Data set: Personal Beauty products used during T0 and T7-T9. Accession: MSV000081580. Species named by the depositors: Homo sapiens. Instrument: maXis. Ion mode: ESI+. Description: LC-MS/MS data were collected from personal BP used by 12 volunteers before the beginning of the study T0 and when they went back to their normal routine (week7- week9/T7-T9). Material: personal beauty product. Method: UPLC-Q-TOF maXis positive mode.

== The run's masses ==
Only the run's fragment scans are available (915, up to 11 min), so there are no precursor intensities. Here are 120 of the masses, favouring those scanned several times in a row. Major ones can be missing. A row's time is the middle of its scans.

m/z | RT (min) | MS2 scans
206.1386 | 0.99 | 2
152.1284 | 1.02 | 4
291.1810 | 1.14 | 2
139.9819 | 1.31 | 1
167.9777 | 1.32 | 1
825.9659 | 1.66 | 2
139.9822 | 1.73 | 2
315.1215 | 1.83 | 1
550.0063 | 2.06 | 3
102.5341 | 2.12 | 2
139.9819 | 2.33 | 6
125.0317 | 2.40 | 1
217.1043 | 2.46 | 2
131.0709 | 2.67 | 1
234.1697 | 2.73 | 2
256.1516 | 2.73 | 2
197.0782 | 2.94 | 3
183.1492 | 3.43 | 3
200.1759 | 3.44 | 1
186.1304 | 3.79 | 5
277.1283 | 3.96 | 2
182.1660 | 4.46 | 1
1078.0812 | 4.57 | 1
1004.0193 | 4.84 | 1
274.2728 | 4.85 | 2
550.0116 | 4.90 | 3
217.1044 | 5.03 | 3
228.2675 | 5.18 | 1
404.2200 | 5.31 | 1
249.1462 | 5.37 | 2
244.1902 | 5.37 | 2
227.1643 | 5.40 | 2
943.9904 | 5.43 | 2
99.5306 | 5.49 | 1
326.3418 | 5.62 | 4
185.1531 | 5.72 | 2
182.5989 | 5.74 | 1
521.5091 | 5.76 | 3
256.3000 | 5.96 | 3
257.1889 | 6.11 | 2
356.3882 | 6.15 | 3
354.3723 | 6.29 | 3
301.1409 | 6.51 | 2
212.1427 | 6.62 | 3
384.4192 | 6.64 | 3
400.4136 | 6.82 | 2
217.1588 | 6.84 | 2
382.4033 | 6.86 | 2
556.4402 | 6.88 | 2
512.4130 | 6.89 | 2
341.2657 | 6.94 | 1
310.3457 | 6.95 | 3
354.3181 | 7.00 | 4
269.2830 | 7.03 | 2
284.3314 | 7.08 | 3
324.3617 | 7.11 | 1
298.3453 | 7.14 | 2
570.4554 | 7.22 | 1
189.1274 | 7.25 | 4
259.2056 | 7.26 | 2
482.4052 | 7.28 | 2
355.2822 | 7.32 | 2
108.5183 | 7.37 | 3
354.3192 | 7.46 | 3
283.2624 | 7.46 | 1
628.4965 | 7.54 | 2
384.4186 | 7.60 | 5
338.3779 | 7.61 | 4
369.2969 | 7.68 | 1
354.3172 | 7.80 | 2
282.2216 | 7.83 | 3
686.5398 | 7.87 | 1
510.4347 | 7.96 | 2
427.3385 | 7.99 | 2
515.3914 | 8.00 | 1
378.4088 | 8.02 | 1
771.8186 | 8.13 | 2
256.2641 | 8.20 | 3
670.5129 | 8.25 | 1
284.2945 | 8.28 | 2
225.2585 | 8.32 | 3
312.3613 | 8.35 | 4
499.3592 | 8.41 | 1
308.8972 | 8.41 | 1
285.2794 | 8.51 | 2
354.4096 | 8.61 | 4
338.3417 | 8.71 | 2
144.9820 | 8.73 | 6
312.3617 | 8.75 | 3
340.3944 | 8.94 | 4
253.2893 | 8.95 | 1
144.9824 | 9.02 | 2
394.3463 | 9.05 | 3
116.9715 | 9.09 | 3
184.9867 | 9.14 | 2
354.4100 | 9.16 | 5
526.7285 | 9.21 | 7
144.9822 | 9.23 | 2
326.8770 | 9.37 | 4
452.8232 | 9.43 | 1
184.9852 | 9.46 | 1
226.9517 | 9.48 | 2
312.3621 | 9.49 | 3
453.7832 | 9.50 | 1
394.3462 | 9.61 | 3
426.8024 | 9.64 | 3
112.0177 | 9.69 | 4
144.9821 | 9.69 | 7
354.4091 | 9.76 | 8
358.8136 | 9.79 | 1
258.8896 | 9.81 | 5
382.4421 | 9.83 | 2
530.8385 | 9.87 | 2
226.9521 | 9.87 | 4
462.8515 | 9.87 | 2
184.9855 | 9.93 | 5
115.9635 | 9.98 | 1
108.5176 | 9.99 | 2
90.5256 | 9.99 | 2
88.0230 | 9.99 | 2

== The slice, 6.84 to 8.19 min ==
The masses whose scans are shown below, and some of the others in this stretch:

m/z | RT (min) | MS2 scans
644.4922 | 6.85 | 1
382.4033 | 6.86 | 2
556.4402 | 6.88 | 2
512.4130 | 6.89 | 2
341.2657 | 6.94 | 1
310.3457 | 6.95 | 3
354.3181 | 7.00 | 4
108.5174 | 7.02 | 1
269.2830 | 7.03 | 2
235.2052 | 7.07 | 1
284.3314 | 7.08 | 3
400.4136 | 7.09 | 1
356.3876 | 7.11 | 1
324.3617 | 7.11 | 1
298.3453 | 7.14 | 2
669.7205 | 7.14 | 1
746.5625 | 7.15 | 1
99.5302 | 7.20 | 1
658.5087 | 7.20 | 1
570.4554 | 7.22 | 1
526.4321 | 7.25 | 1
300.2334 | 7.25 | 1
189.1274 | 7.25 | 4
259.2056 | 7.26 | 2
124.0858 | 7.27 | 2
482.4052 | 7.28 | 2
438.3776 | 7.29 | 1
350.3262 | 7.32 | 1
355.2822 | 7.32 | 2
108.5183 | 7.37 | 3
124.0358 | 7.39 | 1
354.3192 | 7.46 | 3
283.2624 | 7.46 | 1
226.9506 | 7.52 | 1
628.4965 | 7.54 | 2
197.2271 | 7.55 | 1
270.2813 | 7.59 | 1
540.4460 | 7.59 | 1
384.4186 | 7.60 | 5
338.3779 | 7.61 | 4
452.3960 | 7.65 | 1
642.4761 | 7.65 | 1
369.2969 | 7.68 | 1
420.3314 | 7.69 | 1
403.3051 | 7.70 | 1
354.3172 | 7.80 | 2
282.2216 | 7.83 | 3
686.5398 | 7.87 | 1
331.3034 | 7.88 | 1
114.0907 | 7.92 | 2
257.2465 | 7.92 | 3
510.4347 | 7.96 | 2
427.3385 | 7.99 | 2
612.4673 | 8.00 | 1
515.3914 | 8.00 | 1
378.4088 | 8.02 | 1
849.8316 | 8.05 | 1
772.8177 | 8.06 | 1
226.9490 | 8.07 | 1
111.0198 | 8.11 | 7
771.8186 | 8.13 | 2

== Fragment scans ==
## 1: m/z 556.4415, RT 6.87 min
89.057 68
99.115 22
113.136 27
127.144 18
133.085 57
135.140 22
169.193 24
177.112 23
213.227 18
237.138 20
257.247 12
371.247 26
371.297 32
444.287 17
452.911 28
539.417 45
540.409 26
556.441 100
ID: Best ion formula, uncertain: C28H62NO9+.

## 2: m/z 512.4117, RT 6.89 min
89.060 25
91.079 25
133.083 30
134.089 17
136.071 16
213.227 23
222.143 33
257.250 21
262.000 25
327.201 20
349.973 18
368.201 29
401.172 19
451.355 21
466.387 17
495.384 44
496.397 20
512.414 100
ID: Composition C26H58NO8+; not identified further. A better scan would help confirm this. Some main peaks are unassigned, so the spectrum may be mixed.

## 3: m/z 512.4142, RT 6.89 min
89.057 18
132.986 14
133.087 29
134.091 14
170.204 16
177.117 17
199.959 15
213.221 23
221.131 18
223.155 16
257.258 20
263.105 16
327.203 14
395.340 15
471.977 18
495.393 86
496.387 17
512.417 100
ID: Composition C26H58NO8+; not identified further. A better scan would help confirm this.

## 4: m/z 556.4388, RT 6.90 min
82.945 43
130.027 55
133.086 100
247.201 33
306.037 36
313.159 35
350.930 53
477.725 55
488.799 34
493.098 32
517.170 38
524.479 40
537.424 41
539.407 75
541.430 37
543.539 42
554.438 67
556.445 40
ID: Best ion formula, uncertain: C28H62NO9+. A better scan would help confirm this. Some main peaks are unassigned, so the spectrum may be mixed.

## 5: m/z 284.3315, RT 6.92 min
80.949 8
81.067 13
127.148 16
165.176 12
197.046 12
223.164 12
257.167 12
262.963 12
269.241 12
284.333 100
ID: Composition C19H42N+; not identified further.

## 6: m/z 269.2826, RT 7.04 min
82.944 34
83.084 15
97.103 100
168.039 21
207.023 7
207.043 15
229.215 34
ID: Composition C18H37O+; not identified further. A better scan would help confirm this. Some main peaks are unassigned, so the spectrum may be mixed.

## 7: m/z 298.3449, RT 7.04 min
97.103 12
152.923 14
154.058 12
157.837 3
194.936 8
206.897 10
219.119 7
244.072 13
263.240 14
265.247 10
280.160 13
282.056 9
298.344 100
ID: Best ion formula, uncertain: C20H44N+. A better scan would help confirm this.

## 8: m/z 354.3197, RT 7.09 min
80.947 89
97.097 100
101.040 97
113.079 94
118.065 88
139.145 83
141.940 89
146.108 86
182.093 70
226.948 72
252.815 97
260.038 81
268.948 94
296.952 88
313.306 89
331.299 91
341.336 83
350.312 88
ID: Formula: undetermined. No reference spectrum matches.

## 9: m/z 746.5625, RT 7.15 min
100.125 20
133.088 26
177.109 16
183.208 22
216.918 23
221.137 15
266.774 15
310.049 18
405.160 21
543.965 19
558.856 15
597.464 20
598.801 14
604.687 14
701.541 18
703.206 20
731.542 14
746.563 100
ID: Best ion formula, uncertain: C37H80NO13+.

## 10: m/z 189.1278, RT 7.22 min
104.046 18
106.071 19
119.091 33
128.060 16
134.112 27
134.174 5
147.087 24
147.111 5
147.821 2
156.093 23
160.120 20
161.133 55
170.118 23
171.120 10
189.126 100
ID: Composition C13H17O+; not identified further. A better scan would help confirm this.

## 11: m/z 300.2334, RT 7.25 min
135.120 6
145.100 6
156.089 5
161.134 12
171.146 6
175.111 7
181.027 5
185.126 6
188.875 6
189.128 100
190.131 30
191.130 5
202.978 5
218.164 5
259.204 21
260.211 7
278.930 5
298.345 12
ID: Best ion formula, uncertain: C20H30NO+. This ion alone may not settle the call. Estimated probability 0.67.
Peak assignments:
- 259.204 C18H27O+ (loss of C2H3N)
- 189.128 C13H17O+
- 175.111 C12H15O+
- 145.100 C11H13+

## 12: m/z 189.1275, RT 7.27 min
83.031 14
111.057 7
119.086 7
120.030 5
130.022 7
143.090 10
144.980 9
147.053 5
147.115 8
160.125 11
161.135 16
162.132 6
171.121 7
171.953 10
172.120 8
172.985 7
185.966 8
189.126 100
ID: Composition C13H17O+; not identified further. A better scan would help confirm this.

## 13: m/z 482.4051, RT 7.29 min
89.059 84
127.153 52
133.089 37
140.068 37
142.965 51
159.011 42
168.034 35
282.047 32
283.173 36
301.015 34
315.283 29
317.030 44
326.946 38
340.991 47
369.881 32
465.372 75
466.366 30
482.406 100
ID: Best ion formula, uncertain: C25H56NO7+. The call may need more than this one scan. Some main peaks are unassigned, so the spectrum may be mixed.

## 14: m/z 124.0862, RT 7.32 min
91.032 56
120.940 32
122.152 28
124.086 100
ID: Best ion formula, uncertain: C6H10N3+. A better scan would help confirm this.

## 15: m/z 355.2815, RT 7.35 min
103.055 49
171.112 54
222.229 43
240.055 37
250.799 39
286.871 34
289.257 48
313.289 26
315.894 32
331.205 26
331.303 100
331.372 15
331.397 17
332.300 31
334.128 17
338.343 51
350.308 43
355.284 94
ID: Best ion formula, uncertain: C21H39O4+. A better scan would help confirm this. Some main peaks are unassigned, so the spectrum may be mixed.

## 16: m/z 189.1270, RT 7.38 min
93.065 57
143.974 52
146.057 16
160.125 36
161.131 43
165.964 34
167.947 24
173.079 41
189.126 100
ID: Composition C13H17O+; not identified further. A better scan would help confirm this. Some main peaks are unassigned, so the spectrum may be mixed.

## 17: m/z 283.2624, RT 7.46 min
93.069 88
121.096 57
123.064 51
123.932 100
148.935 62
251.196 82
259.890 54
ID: Best ion formula, uncertain: C18H35O2+. This ion alone may not settle the call. Some main peaks are unassigned, so the spectrum may be mixed.

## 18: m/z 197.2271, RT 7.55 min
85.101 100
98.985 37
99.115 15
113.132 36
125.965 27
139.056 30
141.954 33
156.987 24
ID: Best ion formula, uncertain: C14H29+. Estimated probability 0.79.
Peak assignments:
- 113.132 C8H17+ (loss of C6H12)
- 99.115 C7H15+ (loss of C7H14)
- 85.101 C6H13+

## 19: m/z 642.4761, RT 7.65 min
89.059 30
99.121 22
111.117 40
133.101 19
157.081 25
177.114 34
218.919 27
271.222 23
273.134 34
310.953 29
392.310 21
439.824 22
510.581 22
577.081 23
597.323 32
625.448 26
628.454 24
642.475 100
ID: Mass differences fit NH3 to 625.448. Formula: undetermined. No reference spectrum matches.

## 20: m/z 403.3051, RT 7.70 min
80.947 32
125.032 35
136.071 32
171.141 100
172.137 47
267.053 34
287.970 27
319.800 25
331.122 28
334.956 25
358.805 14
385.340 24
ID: Best ion formula, uncertain: C22H43O6+. A better scan would help confirm this. Some main peaks are unassigned, so the spectrum may be mixed.

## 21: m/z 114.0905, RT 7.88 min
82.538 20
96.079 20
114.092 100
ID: Best ion formula, uncertain: C6H12NO+. A better scan would help confirm this.

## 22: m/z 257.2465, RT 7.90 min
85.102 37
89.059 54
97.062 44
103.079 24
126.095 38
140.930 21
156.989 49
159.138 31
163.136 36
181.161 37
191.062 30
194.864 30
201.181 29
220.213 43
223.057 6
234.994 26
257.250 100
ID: Best ion formula, uncertain: C16H33O2+. Some main peaks are unassigned, so the spectrum may be mixed.

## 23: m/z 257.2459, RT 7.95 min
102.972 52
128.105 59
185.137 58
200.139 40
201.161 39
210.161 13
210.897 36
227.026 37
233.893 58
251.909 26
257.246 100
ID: Best ion formula, uncertain: C16H33O2+. A better scan would help confirm this. Some main peaks are unassigned, so the spectrum may be mixed.

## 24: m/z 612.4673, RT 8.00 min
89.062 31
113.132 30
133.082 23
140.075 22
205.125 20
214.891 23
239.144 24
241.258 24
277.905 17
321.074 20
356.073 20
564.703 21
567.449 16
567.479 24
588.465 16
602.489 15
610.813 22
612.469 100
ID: Mass differences fit CH3NO to 567.449. Formula: undetermined. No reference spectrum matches.

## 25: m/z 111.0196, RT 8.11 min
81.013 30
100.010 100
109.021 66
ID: Best ion formula, uncertain: C2H8O3P+. A better scan would help confirm this.

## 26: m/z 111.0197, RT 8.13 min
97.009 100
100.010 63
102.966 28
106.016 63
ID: Best ion formula, uncertain: C2H8O3P+. A better scan would help confirm this. Some main peaks are unassigned, so the spectrum may be mixed.

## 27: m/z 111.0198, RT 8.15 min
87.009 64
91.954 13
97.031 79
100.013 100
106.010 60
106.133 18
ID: Best ion formula, uncertain: C2H8O3P+. A better scan would help confirm this. Some main peaks are unassigned, so the spectrum may be mixed.

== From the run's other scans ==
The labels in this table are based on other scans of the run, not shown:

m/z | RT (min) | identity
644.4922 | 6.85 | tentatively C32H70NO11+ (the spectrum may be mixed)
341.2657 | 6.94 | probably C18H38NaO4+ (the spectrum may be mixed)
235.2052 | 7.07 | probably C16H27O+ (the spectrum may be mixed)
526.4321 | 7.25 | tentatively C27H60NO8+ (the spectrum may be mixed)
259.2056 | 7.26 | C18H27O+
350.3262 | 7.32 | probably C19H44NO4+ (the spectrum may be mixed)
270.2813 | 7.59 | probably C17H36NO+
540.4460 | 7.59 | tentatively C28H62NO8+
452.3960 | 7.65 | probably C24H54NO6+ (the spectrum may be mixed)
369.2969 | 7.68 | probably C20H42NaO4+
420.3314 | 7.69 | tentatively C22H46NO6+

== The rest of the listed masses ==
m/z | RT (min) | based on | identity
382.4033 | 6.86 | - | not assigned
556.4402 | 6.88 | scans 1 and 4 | tentatively C28H62NO9+
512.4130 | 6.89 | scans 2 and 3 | probably C26H58NO8+ (the spectrum may be mixed)
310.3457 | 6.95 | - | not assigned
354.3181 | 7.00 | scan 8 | not assigned
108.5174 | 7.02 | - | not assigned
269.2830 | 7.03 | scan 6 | probably C18H37O+ (the spectrum may be mixed)
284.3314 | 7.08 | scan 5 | probably C19H42N+
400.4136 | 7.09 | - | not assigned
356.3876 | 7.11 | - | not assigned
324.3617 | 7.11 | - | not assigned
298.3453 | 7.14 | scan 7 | tentatively C20H44N+
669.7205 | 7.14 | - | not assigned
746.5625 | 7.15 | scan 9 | tentatively C37H80NO13+
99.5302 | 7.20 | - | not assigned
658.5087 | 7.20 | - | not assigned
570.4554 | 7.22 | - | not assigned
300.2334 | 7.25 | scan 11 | tentatively C20H30NO+
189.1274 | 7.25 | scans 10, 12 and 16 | probably C13H17O+
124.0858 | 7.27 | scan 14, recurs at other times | tentatively C6H10N3+ (perhaps background, or a peak's tail)
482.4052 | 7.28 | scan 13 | tentatively C25H56NO7+ (the spectrum may be mixed)
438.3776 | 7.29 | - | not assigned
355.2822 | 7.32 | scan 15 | tentatively C21H39O4+ (the spectrum may be mixed)
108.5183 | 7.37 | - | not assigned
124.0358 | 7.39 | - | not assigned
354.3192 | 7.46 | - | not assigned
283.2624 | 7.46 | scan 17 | tentatively C18H35O2+ (the spectrum may be mixed)
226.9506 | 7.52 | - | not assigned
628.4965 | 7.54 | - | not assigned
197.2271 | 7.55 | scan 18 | tentatively C14H29+
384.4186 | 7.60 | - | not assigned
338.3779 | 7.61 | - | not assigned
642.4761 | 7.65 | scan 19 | not assigned
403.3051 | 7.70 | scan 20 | tentatively C22H43O6+ (the spectrum may be mixed)
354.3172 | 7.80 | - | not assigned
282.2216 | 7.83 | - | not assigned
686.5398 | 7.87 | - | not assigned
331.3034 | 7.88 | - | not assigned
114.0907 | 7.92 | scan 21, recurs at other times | tentatively C6H12NO+ (perhaps background, or a peak's tail)
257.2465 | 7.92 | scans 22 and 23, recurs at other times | tentatively C16H33O2+ (the spectrum may be mixed) (perhaps background, or a peak's tail)
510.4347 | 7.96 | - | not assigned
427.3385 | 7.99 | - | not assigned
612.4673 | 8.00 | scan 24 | not assigned
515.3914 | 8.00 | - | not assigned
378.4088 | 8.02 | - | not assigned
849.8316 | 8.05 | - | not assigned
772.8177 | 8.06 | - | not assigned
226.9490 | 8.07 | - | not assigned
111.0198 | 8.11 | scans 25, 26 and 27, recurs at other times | tentatively C2H8O3P+ (perhaps background, or a peak's tail)
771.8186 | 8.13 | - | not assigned